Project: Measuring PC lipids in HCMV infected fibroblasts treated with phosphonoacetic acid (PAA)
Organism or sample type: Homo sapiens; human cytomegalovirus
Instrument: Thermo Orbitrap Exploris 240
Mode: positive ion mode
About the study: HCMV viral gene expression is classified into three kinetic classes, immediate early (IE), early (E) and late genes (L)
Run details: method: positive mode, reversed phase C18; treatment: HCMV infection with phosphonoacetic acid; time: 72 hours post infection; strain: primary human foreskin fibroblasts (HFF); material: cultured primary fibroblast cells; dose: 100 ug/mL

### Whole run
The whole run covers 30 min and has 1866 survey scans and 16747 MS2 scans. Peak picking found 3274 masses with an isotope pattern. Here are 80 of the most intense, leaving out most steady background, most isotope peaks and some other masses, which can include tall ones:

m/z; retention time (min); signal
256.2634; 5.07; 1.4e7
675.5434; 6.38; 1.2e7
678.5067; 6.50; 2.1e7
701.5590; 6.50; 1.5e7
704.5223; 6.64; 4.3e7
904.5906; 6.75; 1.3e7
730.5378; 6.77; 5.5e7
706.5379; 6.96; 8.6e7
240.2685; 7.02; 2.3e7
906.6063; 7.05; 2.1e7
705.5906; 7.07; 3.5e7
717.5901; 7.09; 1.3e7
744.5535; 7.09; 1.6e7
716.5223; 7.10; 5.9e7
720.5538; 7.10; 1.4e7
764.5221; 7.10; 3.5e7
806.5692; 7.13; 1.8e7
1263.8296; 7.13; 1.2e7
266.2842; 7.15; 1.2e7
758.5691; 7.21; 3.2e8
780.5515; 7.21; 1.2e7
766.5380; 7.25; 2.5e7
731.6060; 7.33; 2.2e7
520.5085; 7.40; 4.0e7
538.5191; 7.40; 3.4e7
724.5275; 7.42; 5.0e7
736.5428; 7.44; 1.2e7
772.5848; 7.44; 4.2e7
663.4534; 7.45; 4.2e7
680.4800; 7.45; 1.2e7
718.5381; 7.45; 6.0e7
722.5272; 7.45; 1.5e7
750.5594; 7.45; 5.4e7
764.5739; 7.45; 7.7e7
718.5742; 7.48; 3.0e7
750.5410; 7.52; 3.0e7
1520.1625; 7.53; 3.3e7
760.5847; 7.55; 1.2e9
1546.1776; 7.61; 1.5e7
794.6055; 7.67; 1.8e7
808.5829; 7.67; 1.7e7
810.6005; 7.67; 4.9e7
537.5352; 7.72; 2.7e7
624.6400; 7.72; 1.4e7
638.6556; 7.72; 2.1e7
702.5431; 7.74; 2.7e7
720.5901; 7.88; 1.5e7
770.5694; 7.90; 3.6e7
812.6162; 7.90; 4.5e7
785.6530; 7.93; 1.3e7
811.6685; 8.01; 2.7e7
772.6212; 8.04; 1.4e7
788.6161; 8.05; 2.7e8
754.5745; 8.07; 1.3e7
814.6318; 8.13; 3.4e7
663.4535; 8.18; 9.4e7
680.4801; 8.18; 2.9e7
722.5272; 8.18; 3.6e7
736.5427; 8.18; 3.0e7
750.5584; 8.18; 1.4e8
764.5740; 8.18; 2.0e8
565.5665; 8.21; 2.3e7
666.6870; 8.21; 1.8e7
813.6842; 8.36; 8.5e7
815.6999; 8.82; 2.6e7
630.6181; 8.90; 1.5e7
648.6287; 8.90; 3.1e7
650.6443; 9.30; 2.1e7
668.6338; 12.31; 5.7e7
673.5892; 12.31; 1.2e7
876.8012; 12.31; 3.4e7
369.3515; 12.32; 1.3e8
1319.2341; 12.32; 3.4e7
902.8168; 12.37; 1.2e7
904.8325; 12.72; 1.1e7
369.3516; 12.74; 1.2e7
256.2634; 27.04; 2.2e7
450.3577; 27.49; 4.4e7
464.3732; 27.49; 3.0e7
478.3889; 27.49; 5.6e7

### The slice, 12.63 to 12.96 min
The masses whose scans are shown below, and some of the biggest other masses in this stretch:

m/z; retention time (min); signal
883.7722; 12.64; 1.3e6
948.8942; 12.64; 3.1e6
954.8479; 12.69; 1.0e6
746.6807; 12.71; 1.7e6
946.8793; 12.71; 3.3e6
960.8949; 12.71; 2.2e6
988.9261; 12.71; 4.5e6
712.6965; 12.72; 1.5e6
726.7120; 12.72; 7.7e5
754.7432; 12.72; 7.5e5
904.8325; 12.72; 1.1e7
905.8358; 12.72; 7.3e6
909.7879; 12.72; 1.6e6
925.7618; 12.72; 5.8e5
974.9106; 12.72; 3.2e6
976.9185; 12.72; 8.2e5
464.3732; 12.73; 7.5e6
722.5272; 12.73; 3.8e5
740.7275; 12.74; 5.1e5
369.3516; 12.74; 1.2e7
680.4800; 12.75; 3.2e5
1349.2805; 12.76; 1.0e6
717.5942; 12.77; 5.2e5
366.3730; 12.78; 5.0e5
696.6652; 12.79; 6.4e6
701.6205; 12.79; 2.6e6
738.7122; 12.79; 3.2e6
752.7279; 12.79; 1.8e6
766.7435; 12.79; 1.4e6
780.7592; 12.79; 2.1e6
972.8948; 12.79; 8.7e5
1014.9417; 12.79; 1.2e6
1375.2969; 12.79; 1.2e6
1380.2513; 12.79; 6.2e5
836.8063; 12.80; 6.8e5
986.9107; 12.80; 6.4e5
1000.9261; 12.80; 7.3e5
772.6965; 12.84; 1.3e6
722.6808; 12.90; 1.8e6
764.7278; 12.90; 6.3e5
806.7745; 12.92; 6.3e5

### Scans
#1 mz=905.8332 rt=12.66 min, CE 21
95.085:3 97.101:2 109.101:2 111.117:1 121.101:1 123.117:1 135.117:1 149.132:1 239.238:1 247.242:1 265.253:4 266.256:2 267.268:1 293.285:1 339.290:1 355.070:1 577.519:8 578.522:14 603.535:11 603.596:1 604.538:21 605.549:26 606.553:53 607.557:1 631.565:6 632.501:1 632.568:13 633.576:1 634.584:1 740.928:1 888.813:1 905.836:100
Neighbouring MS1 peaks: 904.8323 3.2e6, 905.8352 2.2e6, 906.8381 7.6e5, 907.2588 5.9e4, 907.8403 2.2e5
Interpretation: Ion formula C57H110NO6+; adduct and structure open. The selected precursor is its M+1 isotope peak.

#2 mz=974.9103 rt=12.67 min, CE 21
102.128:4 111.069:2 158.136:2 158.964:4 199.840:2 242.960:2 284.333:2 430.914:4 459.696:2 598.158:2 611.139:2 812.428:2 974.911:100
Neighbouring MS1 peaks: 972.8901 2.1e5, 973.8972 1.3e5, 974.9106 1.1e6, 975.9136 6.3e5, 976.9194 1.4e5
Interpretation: Best ion formula, uncertain: C62H120NO6+. A better scan would help confirm this.

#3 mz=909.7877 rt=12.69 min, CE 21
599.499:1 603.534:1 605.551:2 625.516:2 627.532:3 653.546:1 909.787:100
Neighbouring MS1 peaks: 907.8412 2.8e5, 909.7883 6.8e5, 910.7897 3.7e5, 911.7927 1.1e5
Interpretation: Best ion formula, uncertain: C57H106NaO6+.
Annotated peaks: 909.787: precursor; 653.546: C41H74NaO4+; 627.532: C39H72NaO4+; 625.516: C39H70NaO4+; 605.551: C39H73O4+

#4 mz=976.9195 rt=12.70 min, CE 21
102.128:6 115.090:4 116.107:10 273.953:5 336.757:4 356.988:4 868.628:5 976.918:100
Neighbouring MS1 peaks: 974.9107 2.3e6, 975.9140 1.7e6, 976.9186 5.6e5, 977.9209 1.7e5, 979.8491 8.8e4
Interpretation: Best ion formula, uncertain: C62H120NO6+. The selected precursor is its M+2 isotope peak.

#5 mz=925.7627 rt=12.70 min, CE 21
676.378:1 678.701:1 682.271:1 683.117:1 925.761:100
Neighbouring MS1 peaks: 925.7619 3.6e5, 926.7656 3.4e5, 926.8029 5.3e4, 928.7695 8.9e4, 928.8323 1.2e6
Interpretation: Elutes with scan 3, and together they fit one molecule, C57H106O6, as [M+Na]+ there and [M+K]+ here. That would make the ion C57H106KO6+.

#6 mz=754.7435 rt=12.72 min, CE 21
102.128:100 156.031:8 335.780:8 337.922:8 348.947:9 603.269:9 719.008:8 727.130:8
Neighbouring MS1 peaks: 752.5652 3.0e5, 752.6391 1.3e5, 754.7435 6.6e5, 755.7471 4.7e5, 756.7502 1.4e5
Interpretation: Best ion formula, uncertain: C51H96NO2+.

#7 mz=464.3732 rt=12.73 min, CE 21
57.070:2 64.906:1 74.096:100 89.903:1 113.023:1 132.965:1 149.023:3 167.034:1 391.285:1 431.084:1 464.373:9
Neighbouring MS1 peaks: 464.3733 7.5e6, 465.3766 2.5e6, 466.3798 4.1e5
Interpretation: Best ion formula, uncertain: C28H50NO4+.
Annotated peaks: 464.373: precursor; 74.096: C4H12N+

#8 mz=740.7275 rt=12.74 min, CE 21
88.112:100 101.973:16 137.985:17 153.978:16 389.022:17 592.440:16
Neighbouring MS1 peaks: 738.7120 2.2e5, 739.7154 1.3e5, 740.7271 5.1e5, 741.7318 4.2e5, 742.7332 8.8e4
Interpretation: Best ion formula, uncertain: C50H94NO2+.

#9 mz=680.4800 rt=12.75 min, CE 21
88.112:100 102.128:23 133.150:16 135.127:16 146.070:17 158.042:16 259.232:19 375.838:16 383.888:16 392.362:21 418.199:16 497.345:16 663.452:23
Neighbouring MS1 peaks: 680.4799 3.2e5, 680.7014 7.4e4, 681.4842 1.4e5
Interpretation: Ion formula C42H67NO4P+; adduct and structure open. This ion alone may not settle the call.

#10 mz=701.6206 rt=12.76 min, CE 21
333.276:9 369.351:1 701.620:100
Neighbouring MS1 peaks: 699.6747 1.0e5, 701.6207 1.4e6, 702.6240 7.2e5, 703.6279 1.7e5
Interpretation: Tentatively the lipid CE 20:1 (C47H82O2, [M+Na]+).
Annotated peaks: 701.620: precursor; 369.351: C27H45+; 333.276: C20H38NaO2+

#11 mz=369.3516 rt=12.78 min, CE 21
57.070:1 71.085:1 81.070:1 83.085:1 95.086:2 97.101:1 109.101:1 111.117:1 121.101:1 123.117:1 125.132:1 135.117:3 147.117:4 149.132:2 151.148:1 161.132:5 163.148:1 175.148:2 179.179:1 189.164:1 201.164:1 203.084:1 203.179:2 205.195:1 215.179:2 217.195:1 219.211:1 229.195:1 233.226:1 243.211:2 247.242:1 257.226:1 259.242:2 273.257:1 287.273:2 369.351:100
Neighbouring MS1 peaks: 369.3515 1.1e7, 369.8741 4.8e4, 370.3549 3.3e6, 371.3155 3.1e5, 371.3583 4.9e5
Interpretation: Ion formula C27H45+; adduct and structure open. Likely class: Steroids and steroid derivatives.
Annotated peaks: 369.351: precursor; 287.273: C21H35+ (loss of C6H10); 273.257: C20H33+ (loss of C7H12); 259.242: C19H31+ (loss of C8H14); 257.226: C19H29+ (loss of C8H16); 247.242: C18H31+ (loss of C9H14); 243.211: C18H27+ (loss of C9H18); 233.226: C17H29+ (loss of C10H16); 229.195: C17H25+ (loss of C10H20); 219.211: C16H27+ (loss of C11H18); 217.195: C16H25+ (loss of C11H20); 215.179: C16H23+ (loss of C11H22); 205.195: C15H25+ (loss of C12H20); 203.179: C15H23+ (loss of C12H22); 201.164: C15H21+ (loss of C12H24); 189.164: C14H21+ (loss of C13H24); 179.179: C13H23+ (loss of C14H22); 175.148: C13H19+ (loss of C14H26); 163.148: C12H19+; 161.132: C12H17+; 151.148: C11H19+; 149.132: C11H17+; 147.117: C11H15+; 135.117: C10H15+; 125.132: C9H17+; 123.117: C9H15+; 121.101: C9H13+; 111.117: C8H15+; 109.101: C8H13+; 97.101: C7H13+; 95.086: C7H11+; 83.085: C6H11+; 81.070: C6H9+; 71.085: C5H11+; 57.070: C4H9+

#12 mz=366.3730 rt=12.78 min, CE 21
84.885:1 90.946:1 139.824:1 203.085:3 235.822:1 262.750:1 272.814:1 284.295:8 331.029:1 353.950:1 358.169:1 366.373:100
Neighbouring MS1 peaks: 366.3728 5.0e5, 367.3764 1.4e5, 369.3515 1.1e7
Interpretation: Best ion formula, uncertain: C24H48NO+.
Annotated peaks: 366.373: precursor; 284.295: C18H38NO+ (loss of C6H10)
Candidates for C24H47NO [M+H]+, with the chance of each: N-cyclohexyloctadecanamide, CCCCCCCCCCCCCCCCCC(=O)NC1CCCCC1, p=0.12; not listed, p=0.88

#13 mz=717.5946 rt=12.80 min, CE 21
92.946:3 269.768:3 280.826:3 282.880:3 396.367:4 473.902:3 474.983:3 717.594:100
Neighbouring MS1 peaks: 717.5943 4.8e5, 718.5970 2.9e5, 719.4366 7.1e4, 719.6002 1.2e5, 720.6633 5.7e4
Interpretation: Appears at about the same time as scan 10, and together they fit one molecule, C47H82O2, as [M+Na]+ there and [M+K]+ here. That would make the ion C47H82KO2+.

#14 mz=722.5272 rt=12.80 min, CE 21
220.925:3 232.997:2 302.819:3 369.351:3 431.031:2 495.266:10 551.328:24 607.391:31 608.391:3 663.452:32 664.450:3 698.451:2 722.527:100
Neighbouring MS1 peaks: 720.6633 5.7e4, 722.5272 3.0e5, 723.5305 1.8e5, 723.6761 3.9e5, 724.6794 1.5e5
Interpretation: Tentative formulas, best first: C45H73NO4P+ 0.40.

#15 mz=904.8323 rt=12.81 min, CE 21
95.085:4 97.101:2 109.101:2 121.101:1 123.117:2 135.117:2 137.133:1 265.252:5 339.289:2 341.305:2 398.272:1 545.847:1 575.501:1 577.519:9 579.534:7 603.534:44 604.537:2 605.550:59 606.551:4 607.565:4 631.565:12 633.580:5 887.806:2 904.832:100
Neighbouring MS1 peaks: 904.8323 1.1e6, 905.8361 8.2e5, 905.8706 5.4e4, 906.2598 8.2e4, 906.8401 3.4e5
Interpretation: Appears at about the same time as scan 3, and the two masses fit one molecule, C57H106O6, as [M+Na]+ there and [M+NH4]+ here. [M+NH4]+ of TG 54:2, C57H106O6 (rule-based lipid annotation).
Annotated peaks: 904.832: precursor; 633.580: C41H77O4+; 631.565: C41H75O4+; 607.565: C39H75O4+; 605.550: C39H73O4+; 603.534: C39H71O4+; 579.534: C37H71O4+; 577.519: C37H69O4+; 265.252: C18H33O+; 97.101: C7H13+; 95.085: C7H11+

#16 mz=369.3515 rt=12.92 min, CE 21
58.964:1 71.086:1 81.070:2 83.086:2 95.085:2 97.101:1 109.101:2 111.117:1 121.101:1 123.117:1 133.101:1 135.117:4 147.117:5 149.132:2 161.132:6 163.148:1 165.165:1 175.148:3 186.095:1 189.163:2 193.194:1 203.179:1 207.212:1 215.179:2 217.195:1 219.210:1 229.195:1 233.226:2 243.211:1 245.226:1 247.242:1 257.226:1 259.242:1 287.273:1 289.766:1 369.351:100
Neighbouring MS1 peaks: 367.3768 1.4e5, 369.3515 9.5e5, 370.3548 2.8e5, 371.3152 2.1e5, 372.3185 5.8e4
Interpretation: Ion formula C27H45+; adduct and structure open. Likely class: Steroids and steroid derivatives. Possibly formed in the source.
Annotated peaks: 369.351: precursor; 287.273: C21H35+ (loss of C6H10); 259.242: C19H31+ (loss of C8H14); 257.226: C19H29+ (loss of C8H16); 247.242: C18H31+ (loss of C9H14); 245.226: C18H29+ (loss of C9H16); 243.211: C18H27+ (loss of C9H18); 233.226: C17H29+ (loss of C10H16); 229.195: C17H25+ (loss of C10H20); 219.210: C16H27+ (loss of C11H18); 217.195: C16H25+ (loss of C11H20); 215.179: C16H23+ (loss of C11H22); 203.179: C15H23+ (loss of C12H22); 193.194: C14H25+ (loss of C13H20); 189.163: C14H21+ (loss of C13H24); 175.148: C13H19+ (loss of C14H26); 165.165: C12H21+; 163.148: C12H19+; 161.132: C12H17+; 149.132: C11H17+; 147.117: C11H15+; 135.117: C10H15+; 133.101: C10H13+; 123.117: C9H15+; 121.101: C9H13+; 111.117: C8H15+; 109.101: C8H13+; 97.101: C7H13+; 95.085: C7H11+; 83.086: C6H11+; 81.070: C6H9+; 71.086: C5H11+

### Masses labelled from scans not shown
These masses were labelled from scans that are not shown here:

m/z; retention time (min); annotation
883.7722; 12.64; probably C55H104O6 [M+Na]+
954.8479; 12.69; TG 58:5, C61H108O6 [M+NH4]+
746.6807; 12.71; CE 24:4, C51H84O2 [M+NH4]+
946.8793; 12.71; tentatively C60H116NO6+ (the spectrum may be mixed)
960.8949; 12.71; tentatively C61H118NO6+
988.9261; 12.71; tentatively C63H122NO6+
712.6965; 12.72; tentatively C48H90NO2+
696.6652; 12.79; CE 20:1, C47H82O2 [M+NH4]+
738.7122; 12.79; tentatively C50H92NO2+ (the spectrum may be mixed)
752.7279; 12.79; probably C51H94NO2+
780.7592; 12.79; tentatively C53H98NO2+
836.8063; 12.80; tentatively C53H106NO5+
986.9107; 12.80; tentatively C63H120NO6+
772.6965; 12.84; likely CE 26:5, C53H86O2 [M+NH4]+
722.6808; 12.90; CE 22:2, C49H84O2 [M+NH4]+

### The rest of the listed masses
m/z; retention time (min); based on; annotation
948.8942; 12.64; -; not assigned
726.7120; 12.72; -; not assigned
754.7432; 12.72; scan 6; tentatively C51H96NO2+
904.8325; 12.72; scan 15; TG 54:2, C57H106O6 [M+NH4]+
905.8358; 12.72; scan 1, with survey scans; probably an isotope peak of 904.8325
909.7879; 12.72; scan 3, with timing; probably [M+Na]+ of the molecule that gives 904.8325 (TG 54:2)
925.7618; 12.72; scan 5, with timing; probably [M+K]+ of the molecule that gives 904.8325 (TG 54:2)
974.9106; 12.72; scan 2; tentatively C62H120NO6+
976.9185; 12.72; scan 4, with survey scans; probably an isotope peak of 974.9106
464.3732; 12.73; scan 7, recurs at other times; tentatively C28H50NO4+ (perhaps background, or a peak's tail)
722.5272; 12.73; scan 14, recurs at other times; not assigned (perhaps background, or a peak's tail)
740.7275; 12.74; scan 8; tentatively C50H94NO2+
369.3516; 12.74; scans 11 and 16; C27H45+
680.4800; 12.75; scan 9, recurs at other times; probably C42H67NO4P+ (perhaps background, or a peak's tail)
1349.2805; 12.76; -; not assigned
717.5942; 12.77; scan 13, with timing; probably [M+K]+ of the molecule that gives 696.6652 (CE 20:1)
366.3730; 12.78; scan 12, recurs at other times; tentatively C24H48NO+ (perhaps background, or a peak's tail)
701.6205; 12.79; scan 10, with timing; probably [M+Na]+ of the molecule that gives 696.6652 (CE 20:1)
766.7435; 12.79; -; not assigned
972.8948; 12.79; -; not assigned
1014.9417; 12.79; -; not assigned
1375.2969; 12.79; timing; probably [2M+NH4]+ of the molecule that gives 696.6652 (CE 20:1)
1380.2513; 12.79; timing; probably [2M+Na]+ of the molecule that gives 696.6652 (CE 20:1)
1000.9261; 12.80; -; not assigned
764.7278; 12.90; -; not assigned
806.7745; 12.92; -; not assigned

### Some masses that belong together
- At 12.72 min, 3 masses probably come from one molecule, TG 54:2 (C57H106O6): 904.8325 [M+NH4]+, 909.7879 [M+Na]+ and 925.7618 [M+K]+.
- At 12.79 min, 5 masses probably come from one molecule, CE 20:1 (C47H82O2): 696.6652 [M+NH4]+, 701.6205 [M+Na]+, 717.5942 [M+K]+, 1380.2513 [2M+Na]+ and 1375.2969 [2M+NH4]+.